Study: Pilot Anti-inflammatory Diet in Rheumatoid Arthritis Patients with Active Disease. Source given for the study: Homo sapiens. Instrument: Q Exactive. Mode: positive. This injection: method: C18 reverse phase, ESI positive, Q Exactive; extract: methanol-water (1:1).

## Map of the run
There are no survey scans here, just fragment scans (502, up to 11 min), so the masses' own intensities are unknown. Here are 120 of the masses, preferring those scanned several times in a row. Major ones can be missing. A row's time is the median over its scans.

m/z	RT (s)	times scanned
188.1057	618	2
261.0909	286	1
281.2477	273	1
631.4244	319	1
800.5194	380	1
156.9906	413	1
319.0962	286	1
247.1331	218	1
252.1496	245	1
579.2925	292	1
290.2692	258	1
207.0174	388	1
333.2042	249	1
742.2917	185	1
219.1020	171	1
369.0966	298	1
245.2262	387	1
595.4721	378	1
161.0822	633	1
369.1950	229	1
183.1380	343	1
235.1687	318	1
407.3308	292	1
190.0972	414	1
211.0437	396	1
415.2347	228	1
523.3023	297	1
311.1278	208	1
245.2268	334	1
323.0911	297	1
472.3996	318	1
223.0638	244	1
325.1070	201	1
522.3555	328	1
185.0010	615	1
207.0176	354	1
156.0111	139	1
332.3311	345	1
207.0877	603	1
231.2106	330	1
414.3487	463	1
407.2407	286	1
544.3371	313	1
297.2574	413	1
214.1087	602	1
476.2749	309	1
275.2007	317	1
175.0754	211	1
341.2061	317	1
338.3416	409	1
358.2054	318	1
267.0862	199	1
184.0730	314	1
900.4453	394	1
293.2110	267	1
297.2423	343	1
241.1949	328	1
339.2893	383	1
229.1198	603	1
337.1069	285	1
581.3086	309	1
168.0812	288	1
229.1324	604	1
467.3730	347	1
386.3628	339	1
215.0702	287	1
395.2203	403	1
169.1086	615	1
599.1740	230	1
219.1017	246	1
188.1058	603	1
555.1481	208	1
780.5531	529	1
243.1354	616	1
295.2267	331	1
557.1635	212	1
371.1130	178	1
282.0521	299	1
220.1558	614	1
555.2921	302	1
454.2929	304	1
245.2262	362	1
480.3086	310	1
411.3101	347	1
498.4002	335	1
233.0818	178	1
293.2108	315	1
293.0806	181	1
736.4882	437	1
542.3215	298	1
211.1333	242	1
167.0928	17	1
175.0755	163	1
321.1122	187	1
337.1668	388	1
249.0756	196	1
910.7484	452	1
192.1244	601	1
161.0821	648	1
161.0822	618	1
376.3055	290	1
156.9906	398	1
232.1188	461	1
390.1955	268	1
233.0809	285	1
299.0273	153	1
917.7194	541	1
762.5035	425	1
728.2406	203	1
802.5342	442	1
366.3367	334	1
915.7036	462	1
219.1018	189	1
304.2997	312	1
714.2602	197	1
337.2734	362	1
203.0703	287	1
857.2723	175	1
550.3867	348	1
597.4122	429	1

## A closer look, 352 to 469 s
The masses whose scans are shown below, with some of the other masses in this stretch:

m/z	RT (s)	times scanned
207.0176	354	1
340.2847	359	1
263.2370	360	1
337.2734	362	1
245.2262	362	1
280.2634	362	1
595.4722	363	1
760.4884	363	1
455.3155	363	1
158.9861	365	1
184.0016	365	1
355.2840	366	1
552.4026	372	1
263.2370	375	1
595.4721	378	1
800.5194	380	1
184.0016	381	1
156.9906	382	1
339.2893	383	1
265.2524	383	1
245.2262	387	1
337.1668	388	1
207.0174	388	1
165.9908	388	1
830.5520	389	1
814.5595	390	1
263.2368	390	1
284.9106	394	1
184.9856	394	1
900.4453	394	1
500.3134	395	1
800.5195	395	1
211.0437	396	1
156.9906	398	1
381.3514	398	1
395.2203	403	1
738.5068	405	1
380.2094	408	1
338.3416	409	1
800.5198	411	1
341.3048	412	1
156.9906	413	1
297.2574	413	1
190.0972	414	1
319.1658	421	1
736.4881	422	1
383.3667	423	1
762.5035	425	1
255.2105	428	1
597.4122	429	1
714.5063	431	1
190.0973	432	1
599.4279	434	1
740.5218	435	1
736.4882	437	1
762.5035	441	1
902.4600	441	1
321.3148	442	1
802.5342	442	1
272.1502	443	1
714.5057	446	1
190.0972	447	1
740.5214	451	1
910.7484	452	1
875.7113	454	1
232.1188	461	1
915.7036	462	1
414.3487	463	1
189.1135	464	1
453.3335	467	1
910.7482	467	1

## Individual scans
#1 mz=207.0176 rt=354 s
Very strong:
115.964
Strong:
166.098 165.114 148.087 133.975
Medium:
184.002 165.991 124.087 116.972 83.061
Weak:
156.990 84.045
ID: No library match. No confident formula. Low-mass fragments fit 83.061 C4H7N2+.

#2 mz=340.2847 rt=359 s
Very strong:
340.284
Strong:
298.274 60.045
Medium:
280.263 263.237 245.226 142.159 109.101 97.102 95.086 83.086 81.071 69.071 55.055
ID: Composition C20H38NO3+; not identified further.
Peak formulas, by exact mass: m/z 340.284 C20H38NO3+ precursor; m/z 298.274 C18H36NO2+ (loss of C2H2O); m/z 280.263 C18H34NO+ (loss of C2H4O2); m/z 263.237 C18H31O+ (loss of C2H7NO2); m/z 245.226 C18H29+; m/z 142.159 C9H20N+; m/z 109.101 C8H13+; m/z 97.102 C7H13+; m/z 95.086 C7H11+; m/z 83.086 C6H11+; m/z 81.071 C6H9+; m/z 69.071 C5H9+; m/z 60.045 C2H6NO+; m/z 55.055 C4H7+

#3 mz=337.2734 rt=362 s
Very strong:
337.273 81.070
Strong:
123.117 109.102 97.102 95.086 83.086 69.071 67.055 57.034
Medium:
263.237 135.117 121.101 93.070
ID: Composition C21H37O3+; not identified further.
Peak formulas, by exact mass: m/z 337.273 C21H37O3+ precursor; m/z 263.237 C18H31O+ (loss of C3H6O2); m/z 135.117 C10H15+; m/z 123.117 C9H15+; m/z 121.101 C9H13+; m/z 109.102 C8H13+; m/z 97.102 C7H13+; m/z 95.086 C7H11+; m/z 93.070 C7H9+; m/z 83.086 C6H11+; m/z 81.070 C6H9+; m/z 69.071 C5H9+; m/z 67.055 C5H7+; m/z 57.034 C3H5O+

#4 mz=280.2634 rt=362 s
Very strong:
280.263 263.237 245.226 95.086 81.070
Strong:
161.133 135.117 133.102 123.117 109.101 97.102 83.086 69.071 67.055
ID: A weak lead: FA 18:2 amide, C18H33NO, [M+H]+.
Peak formulas, by exact mass: m/z 280.263 C18H34NO+ precursor; m/z 263.237 C18H31O+ (loss of NH3); m/z 245.226 C18H29+ (loss of H2O + NH3); m/z 135.117 C10H15+; m/z 133.102 C10H13+; m/z 123.117 C9H15+; m/z 109.101 C8H13+; m/z 97.102 C7H13+; m/z 95.086 C7H11+; m/z 83.086 C6H11+; m/z 81.070 C6H9+; m/z 69.071 C5H9+; m/z 67.055 C5H7+

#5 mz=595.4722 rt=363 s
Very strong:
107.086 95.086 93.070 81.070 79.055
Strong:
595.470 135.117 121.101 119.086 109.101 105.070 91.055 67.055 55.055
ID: Composition C39H63O4+; not identified further. Class: Glycerolipids.
Peak formulas, by exact mass: m/z 595.470 C39H63O4+ precursor; m/z 135.117 C10H15+; m/z 121.101 C9H13+; m/z 119.086 C9H11+; m/z 109.101 C8H13+; m/z 107.086 C8H11+; m/z 105.070 C8H9+; m/z 95.086 C7H11+; m/z 93.070 C7H9+; m/z 91.055 C7H7+; m/z 81.070 C6H9+; m/z 79.055 C6H7+; m/z 67.055 C5H7+; m/z 55.055 C4H7+

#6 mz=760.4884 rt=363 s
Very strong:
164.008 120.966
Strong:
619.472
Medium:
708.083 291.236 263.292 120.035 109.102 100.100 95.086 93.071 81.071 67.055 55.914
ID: Likely formula C41H72NO8P ([M+Na]+, ion C41H72NNaO8P+). Class: Glycerophospholipids.
Peak formulas, by exact mass: m/z 164.008 C2H8NNaO4P+; m/z 109.102 C8H13+; m/z 95.086 C7H11+; m/z 93.071 C7H9+; m/z 81.071 C6H9+; m/z 67.055 C5H7+

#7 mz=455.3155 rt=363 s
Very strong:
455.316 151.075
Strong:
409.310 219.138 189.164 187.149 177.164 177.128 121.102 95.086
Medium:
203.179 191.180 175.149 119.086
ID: Composition C29H43O4+; not identified further.
Peak formulas, by exact mass: m/z 455.316 C29H43O4+ precursor; m/z 409.310 C28H41O2+ (loss of CH2O2); m/z 219.138 C14H19O2+; m/z 203.179 C15H23+; m/z 191.180 C14H23+; m/z 189.164 C14H21+; m/z 187.149 C14H19+; m/z 177.164 C13H21+; m/z 177.128 C12H17O+; m/z 175.149 C13H19+; m/z 151.075 C9H11O2+; m/z 121.102 C9H13+; m/z 119.086 C9H11+; m/z 95.086 C7H11+

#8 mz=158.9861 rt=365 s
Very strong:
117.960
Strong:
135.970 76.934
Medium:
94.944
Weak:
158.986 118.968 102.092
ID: Likely inorganic or metal-containing ion.

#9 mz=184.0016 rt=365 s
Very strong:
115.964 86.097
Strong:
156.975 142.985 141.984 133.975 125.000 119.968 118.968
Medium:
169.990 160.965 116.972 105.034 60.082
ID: Likely inorganic or metal-containing ion.

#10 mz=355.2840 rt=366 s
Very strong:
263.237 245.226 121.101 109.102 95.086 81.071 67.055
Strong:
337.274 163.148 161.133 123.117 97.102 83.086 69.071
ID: Likely formula C21H38O4 ([M+H]+, ion C21H39O4+).
Peak formulas, by exact mass: m/z 337.274 C21H37O3+ (loss of H2O); m/z 263.237 C18H31O+ (loss of C3H8O3); m/z 245.226 C18H29+; m/z 163.148 C12H19+; m/z 161.133 C12H17+; m/z 123.117 C9H15+; m/z 121.101 C9H13+; m/z 109.102 C8H13+; m/z 97.102 C7H13+; m/z 95.086 C7H11+; m/z 83.086 C6H11+; m/z 81.071 C6H9+; m/z 69.071 C5H9+; m/z 67.055 C5H7+

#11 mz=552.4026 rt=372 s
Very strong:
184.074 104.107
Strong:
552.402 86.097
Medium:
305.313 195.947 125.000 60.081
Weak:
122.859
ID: Level 3: LPC 20:0 | C28H58NO7P | [M+H]+.
Peak formulas, by exact mass: m/z 552.402 C28H59NO7P+ precursor; m/z 184.074 C5H15NO4P+; m/z 125.000 C2H6O4P+; m/z 104.107 C5H14NO+; m/z 86.097 C5H12N+; m/z 60.081 C3H10N+

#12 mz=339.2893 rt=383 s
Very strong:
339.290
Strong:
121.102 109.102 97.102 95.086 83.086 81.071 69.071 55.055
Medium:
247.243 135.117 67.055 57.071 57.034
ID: Likely formula C21H40O4 ([M+H-H2O]+, ion C21H39O3+). Class: Glycerolipids.
Peak formulas, by exact mass: m/z 339.290 C21H39O3+ precursor; m/z 247.243 C18H31+ (loss of C3H8O3); m/z 135.117 C10H15+; m/z 121.102 C9H13+; m/z 109.102 C8H13+; m/z 97.102 C7H13+; m/z 95.086 C7H11+; m/z 83.086 C6H11+; m/z 81.071 C6H9+; m/z 69.071 C5H9+; m/z 67.055 C5H7+; m/z 57.071 C4H9+; m/z 57.034 C3H5O+; m/z 55.055 C4H7+

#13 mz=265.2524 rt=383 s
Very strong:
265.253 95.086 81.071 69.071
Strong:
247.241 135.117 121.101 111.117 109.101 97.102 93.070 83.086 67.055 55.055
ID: Composition C18H33O+; not identified further. Class: Fatty Acyls.
Peak formulas, by exact mass: m/z 265.253 C18H33O+ precursor; m/z 135.117 C10H15+; m/z 121.101 C9H13+; m/z 111.117 C8H15+; m/z 109.101 C8H13+; m/z 97.102 C7H13+; m/z 95.086 C7H11+; m/z 93.070 C7H9+; m/z 83.086 C6H11+; m/z 81.071 C6H9+; m/z 69.071 C5H9+; m/z 67.055 C5H7+; m/z 55.055 C4H7+

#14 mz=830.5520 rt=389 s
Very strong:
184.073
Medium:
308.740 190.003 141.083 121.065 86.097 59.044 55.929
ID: Ion formula probably C44H81NO11P+.
Peak formulas, by exact mass: m/z 184.073 C5H15NO4P+; m/z 121.065 C8H9O+; m/z 86.097 C5H12N+

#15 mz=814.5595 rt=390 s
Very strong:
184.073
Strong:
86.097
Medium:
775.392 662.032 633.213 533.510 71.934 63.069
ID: Composition C44H81NO10P+; not identified further. Class: Glycerophospholipids.
Peak formulas, by exact mass: m/z 533.510 C39H65+; m/z 184.073 C5H15NO4P+; m/z 86.097 C5H12N+
Possible structures (probability): p-isopgf2-pc, CCCCCCCCCCCCCCCC(=O)OCC(COP(=O)([O-])OCC[N+](C)(C)C)OC(=O)CCCC=CCC1C(O)CC(O)C1C=CC(O)CCCCC as [M+H-H2O]+ 0.16; CCCCCCCCCCCCCCC=COCC(COP(=O)([O-])OCC[N+](C)(C)C)OC(=O)CCCC=CCC1C(O)CC(=O)C1C=CC(O)CCCCC as [M+H]+ 0.09; CCC=CCC(O)C=CC1C2CC(OO2)C1CC=CCCCC(=O)OC(COCCCCCCCCCCCCCCCC)COP(=O)([O-])OCC[N+](C)(C)C as [M+H]+ 0.05; not listed 0.70

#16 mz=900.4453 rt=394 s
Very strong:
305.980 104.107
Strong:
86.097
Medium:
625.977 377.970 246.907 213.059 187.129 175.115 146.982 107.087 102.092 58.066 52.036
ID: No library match. No confident formula. Low-mass fragments fit 104.107 C5H14NO+, 102.092 C5H12NO+, 86.097 C5H12N+, 58.066 C3H8N+.

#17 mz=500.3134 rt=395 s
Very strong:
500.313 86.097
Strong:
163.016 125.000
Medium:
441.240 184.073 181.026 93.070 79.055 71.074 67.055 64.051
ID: A weak lead: LPC 18:3, C26H48NO7P, [M+H-H2O]+.
Peak formulas, by exact mass: m/z 500.313 C26H47NO6P+ precursor; m/z 441.240 C23H38O6P+ (loss of C3H9N); m/z 184.073 C5H15NO4P+; m/z 181.026 C5H10O5P+; m/z 163.016 C5H8O4P+; m/z 125.000 C2H6O4P+; m/z 93.070 C7H9+; m/z 86.097 C5H12N+; m/z 79.055 C6H7+; m/z 67.055 C5H7+

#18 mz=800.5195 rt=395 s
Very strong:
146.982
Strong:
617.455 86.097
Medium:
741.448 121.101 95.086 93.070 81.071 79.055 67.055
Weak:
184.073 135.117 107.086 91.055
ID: Likely formula C44H76NO8P ([M+Na]+, ion C44H76NNaO8P+). Class: Glycerophospholipids.
Peak formulas, by exact mass: m/z 741.448 C41H67NaO8P+ (loss of C3H9N); m/z 146.982 C2H5NaO4P+; m/z 121.101 C9H13+; m/z 95.086 C7H11+; m/z 93.070 C7H9+; m/z 86.097 C5H12N+; m/z 81.071 C6H9+; m/z 79.055 C6H7+; m/z 67.055 C5H7+

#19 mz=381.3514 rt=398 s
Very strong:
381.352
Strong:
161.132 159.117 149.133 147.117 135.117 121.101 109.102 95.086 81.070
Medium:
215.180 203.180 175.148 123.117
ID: Composition C28H45+; not identified further. Class: Steroids and steroid derivatives.
Peak formulas, by exact mass: m/z 381.352 C28H45+ precursor; m/z 215.180 C16H23+; m/z 203.180 C15H23+; m/z 175.148 C13H19+; m/z 161.132 C12H17+; m/z 159.117 C12H15+; m/z 149.133 C11H17+; m/z 147.117 C11H15+; m/z 135.117 C10H15+; m/z 123.117 C9H15+; m/z 121.101 C9H13+; m/z 109.102 C8H13+; m/z 95.086 C7H11+; m/z 81.070 C6H9+

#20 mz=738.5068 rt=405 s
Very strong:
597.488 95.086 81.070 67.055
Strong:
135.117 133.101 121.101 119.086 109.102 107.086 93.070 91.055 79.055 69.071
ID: [M+H]+ of PE 36:5, C41H72NO8P (rule-based lipid annotation).
Peak formulas, by exact mass: m/z 135.117 C10H15+; m/z 133.101 C10H13+; m/z 121.101 C9H13+; m/z 119.086 C9H11+; m/z 109.102 C8H13+; m/z 107.086 C8H11+; m/z 95.086 C7H11+; m/z 93.070 C7H9+; m/z 91.055 C7H7+; m/z 81.070 C6H9+; m/z 79.055 C6H7+; m/z 69.071 C5H9+; m/z 67.055 C5H7+

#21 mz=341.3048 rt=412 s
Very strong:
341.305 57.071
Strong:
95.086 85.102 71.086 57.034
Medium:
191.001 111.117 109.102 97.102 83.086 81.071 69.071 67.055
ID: Composition C21H41O3+; not identified further. Class: Glycerolipids.
Peak formulas, by exact mass: m/z 341.305 C21H41O3+ precursor; m/z 111.117 C8H15+; m/z 109.102 C8H13+; m/z 97.102 C7H13+; m/z 95.086 C7H11+; m/z 85.102 C6H13+; m/z 83.086 C6H11+; m/z 81.071 C6H9+; m/z 71.086 C5H11+; m/z 69.071 C5H9+; m/z 67.055 C5H7+; m/z 57.071 C4H9+; m/z 57.034 C3H5O+

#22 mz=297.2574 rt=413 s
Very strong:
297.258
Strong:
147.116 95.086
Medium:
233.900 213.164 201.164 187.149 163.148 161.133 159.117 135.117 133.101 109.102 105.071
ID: Composition C22H33+; not identified further.
Peak formulas, by exact mass: m/z 297.258 C22H33+ precursor; m/z 213.164 C16H21+ (loss of C6H12); m/z 201.164 C15H21+ (loss of C7H12); m/z 187.149 C14H19+; m/z 163.148 C12H19+; m/z 161.133 C12H17+; m/z 159.117 C12H15+; m/z 147.116 C11H15+; m/z 135.117 C10H15+; m/z 133.101 C10H13+; m/z 109.102 C8H13+; m/z 105.071 C8H9+; m/z 95.086 C7H11+

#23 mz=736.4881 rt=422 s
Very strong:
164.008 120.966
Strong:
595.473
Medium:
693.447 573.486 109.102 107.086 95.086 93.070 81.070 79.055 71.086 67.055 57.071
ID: Composition C39H72NNaO8P+; not identified further. Class: Glycerophospholipids.
Peak formulas, by exact mass: m/z 693.447 C37H67NaO8P+ (loss of C2H5N); m/z 573.486 C35H66NaO4+; m/z 164.008 C2H8NNaO4P+; m/z 109.102 C8H13+; m/z 107.086 C8H11+; m/z 95.086 C7H11+; m/z 93.070 C7H9+; m/z 81.070 C6H9+; m/z 79.055 C6H7+; m/z 71.086 C5H11+; m/z 67.055 C5H7+; m/z 57.071 C4H9+

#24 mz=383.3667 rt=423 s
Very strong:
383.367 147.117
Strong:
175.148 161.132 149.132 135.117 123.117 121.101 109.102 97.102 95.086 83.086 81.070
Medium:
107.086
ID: Composition C28H47+; not identified further.
Peak formulas, by exact mass: m/z 383.367 C28H47+ precursor; m/z 175.148 C13H19+; m/z 161.132 C12H17+; m/z 149.132 C11H17+; m/z 147.117 C11H15+; m/z 135.117 C10H15+; m/z 123.117 C9H15+; m/z 121.101 C9H13+; m/z 109.102 C8H13+; m/z 107.086 C8H11+; m/z 97.102 C7H13+; m/z 95.086 C7H11+; m/z 83.086 C6H11+; m/z 81.070 C6H9+
Possible structures (probability): Campesterol, CC(C)C(C)CCC(C)C1CCC2C3CC=C4CC(O)CCC4(C)C3CCC12C as [M+H-H2O]+ 0.26; 6alpha-hydroxycampestanol, CC(C)C(C)CCC(C)C1CCC2C3CC(O)C4CC(O)CCC4(C)C3CCC12C as [M+H-2H2O]+ 0.04; not listed 0.70

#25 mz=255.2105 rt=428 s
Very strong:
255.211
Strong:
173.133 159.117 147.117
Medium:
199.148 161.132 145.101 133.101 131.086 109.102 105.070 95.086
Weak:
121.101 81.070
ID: Composition C19H27+; not identified further. Class: Steroids and steroid derivatives.
Peak formulas, by exact mass: m/z 255.211 C19H27+ precursor; m/z 199.148 C15H19+ (loss of C4H8); m/z 173.133 C13H17+ (loss of C6H10); m/z 161.132 C12H17+ (loss of C7H10); m/z 159.117 C12H15+ (loss of C7H12); m/z 147.117 C11H15+; m/z 145.101 C11H13+; m/z 133.101 C10H13+; m/z 131.086 C10H11+; m/z 121.101 C9H13+; m/z 109.102 C8H13+; m/z 105.070 C8H9+; m/z 95.086 C7H11+; m/z 81.070 C6H9+

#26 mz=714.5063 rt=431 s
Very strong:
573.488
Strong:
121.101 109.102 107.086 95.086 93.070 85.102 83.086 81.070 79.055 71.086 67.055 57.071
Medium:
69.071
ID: Fragments are those of a phosphatidylethanolamine. Mass fits PE 34:3, C39H72NO8P, as [M+H]+.
Peak formulas, by exact mass: m/z 573.488 C37H65O4+; m/z 121.101 C9H13+; m/z 109.102 C8H13+; m/z 107.086 C8H11+; m/z 95.086 C7H11+; m/z 93.070 C7H9+; m/z 85.102 C6H13+; m/z 83.086 C6H11+; m/z 81.070 C6H9+; m/z 79.055 C6H7+; m/z 71.086 C5H11+; m/z 69.071 C5H9+; m/z 67.055 C5H7+; m/z 57.071 C4H9+

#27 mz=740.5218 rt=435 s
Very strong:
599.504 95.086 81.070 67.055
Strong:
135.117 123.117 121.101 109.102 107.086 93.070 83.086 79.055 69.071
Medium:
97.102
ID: Level 3: PE 36:4 | C41H74NO8P | [M+H]+.
Peak formulas, by exact mass: m/z 599.504 C39H67O4+; m/z 135.117 C10H15+; m/z 123.117 C9H15+; m/z 121.101 C9H13+; m/z 109.102 C8H13+; m/z 107.086 C8H11+; m/z 97.102 C7H13+; m/z 95.086 C7H11+; m/z 93.070 C7H9+; m/z 83.086 C6H11+; m/z 81.070 C6H9+; m/z 79.055 C6H7+; m/z 69.071 C5H9+; m/z 67.055 C5H7+

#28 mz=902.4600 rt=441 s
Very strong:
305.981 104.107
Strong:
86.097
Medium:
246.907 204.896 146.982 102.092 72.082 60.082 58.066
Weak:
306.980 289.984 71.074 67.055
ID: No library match. No confident formula. Low-mass fragments fit 104.107 C5H14NO+, 102.092 C5H12NO+, 86.097 C5H12N+, 60.082 C3H10N+, 58.066 C3H8N+.

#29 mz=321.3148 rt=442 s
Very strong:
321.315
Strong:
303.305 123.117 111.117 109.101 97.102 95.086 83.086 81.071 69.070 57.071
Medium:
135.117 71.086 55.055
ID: Composition C22H41O+; not identified further.
Peak formulas, by exact mass: m/z 321.315 C22H41O+ precursor; m/z 303.305 C22H39+ (loss of H2O); m/z 135.117 C10H15+; m/z 123.117 C9H15+; m/z 111.117 C8H15+; m/z 109.101 C8H13+; m/z 97.102 C7H13+; m/z 95.086 C7H11+; m/z 83.086 C6H11+; m/z 81.071 C6H9+; m/z 71.086 C5H11+; m/z 69.070 C5H9+; m/z 57.071 C4H9+; m/z 55.055 C4H7+

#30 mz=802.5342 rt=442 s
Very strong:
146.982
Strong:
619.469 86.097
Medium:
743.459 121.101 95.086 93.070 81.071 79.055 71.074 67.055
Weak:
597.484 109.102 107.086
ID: Lipid PC 36:5 (C44H78NO8P, [M+Na]+); chains and positions are not fixed.
Peak formulas, by exact mass: m/z 146.982 C2H5NaO4P+; m/z 121.101 C9H13+; m/z 95.086 C7H11+; m/z 93.070 C7H9+; m/z 86.097 C5H12N+; m/z 81.071 C6H9+; m/z 79.055 C6H7+; m/z 67.055 C5H7+

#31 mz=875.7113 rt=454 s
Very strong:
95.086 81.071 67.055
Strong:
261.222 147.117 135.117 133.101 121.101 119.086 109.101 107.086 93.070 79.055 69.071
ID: Likely formula C57H94O6 ([M+H]+, ion C57H95O6+). Class: Glycerolipids.
Peak formulas, by exact mass: m/z 261.222 C18H29O+; m/z 147.117 C11H15+; m/z 135.117 C10H15+; m/z 133.101 C10H13+; m/z 121.101 C9H13+; m/z 119.086 C9H11+; m/z 109.101 C8H13+; m/z 107.086 C8H11+; m/z 95.086 C7H11+; m/z 93.070 C7H9+; m/z 81.071 C6H9+; m/z 79.055 C6H7+; m/z 69.071 C5H9+; m/z 67.055 C5H7+

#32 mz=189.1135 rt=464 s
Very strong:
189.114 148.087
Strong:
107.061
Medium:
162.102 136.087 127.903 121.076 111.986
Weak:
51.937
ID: Composition C10H13N4+; not identified further.
Peak formulas, by exact mass: m/z 189.114 C10H13N4+ precursor; m/z 148.087 C8H10N3+ (loss of C2H3N); m/z 136.087 C7H10N3+ (loss of C3H3N); m/z 121.076 C7H9N2+ (loss of C3H4N2); m/z 107.061 C6H7N2+ (loss of C4H6N2)

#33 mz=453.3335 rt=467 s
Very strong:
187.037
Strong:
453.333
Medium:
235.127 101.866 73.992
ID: Ion formula probably C28H46NaO3+. This ion alone may not settle the call.
Peak formulas, by exact mass: m/z 453.333 C28H46NaO3+ precursor; m/z 187.037 C9H8NaO3+

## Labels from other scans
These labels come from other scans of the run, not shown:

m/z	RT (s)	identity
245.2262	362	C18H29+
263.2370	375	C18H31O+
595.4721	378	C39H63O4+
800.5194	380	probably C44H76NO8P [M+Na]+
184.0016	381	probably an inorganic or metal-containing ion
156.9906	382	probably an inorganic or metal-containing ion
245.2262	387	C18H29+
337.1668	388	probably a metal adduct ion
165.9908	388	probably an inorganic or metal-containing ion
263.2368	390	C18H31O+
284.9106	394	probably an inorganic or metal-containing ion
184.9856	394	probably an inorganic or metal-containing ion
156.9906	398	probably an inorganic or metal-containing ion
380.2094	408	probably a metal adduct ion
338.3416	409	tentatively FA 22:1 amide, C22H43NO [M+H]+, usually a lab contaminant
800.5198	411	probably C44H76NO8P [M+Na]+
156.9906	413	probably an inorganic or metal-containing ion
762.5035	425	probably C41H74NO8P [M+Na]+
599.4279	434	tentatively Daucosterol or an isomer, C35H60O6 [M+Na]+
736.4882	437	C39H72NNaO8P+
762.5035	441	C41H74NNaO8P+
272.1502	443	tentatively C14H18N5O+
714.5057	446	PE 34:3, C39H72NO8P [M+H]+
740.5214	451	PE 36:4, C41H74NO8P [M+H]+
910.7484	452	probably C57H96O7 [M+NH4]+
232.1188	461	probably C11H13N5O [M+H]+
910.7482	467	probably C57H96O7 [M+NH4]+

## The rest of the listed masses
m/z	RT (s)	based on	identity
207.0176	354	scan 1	unassigned
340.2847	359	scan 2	C20H38NO3+
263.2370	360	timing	probably [M+H-NH3]+ of the molecule that gives 280.2634 (tentatively FA 18:2 amide)
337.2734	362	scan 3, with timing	probably [M+H-H2O]+ of the molecule that gives 355.2840 (C21H38O4)
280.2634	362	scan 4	tentatively FA 18:2 amide, C18H33NO [M+H]+
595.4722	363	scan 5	C39H63O4+
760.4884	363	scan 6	probably C41H72NO8P [M+Na]+
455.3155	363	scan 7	C29H43O4+
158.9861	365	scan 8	probably an inorganic or metal-containing ion
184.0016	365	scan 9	probably an inorganic or metal-containing ion
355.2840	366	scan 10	probably C21H38O4 [M+H]+
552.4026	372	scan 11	LPC 20:0, C28H58NO7P [M+H]+
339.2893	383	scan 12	probably C21H40O4 [M+H-H2O]+
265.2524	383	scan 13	C18H33O+
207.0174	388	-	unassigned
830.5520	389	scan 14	tentatively C44H81NO11P+
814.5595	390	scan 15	C44H81NO10P+
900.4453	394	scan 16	unassigned
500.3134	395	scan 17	tentatively LPC 18:3, C26H48NO7P [M+H-H2O]+
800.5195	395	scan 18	probably C44H76NO8P [M+Na]+
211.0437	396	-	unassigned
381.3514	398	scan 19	C28H45+
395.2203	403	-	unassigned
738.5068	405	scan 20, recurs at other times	PE 36:5, C41H72NO8P [M+H]+ (perhaps background, or a peak's tail)
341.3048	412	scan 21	C21H41O3+
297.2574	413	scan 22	C22H33+
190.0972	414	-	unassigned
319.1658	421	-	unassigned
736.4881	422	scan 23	C39H72NNaO8P+
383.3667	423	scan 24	C28H47+
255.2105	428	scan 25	C19H27+
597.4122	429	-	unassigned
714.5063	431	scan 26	PE 34:3, C39H72NO8P [M+H]+
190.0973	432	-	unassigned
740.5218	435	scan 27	PE 36:4, C41H74NO8P [M+H]+
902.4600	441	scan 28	unassigned
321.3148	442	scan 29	C22H41O+
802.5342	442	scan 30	PC 36:5, C44H78NO8P [M+Na]+
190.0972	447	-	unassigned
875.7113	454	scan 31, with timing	probably [M+H-H2O]+ of the molecule that gives 910.7484 (C57H96O7)
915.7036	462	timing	probably [M+Na]+ of the molecule that gives 910.7482 (C57H96O7)
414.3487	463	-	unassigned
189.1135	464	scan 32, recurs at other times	C10H13N4+ (perhaps background, or a peak's tail)
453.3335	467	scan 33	tentatively C28H46NaO3+

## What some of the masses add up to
- At 362 s, 2 masses probably come from one molecule, tentatively FA 18:2 amide (C18H33NO): 280.2634 [M+H]+ and 263.2370 [M+H-NH3]+.
- At 366 s, 2 masses probably come from one molecule, C21H38O4: 355.2840 [M+H]+ and 337.2734 [M+H-H2O]+.
- At 452 s, 2 masses probably come from one molecule, C57H96O7: 910.7484 [M+NH4]+ and 875.7113 [M+H-H2O]+.
- At 467 s, 2 masses probably come from one molecule, C57H96O7: 910.7482 [M+NH4]+ and 915.7036 [M+Na]+.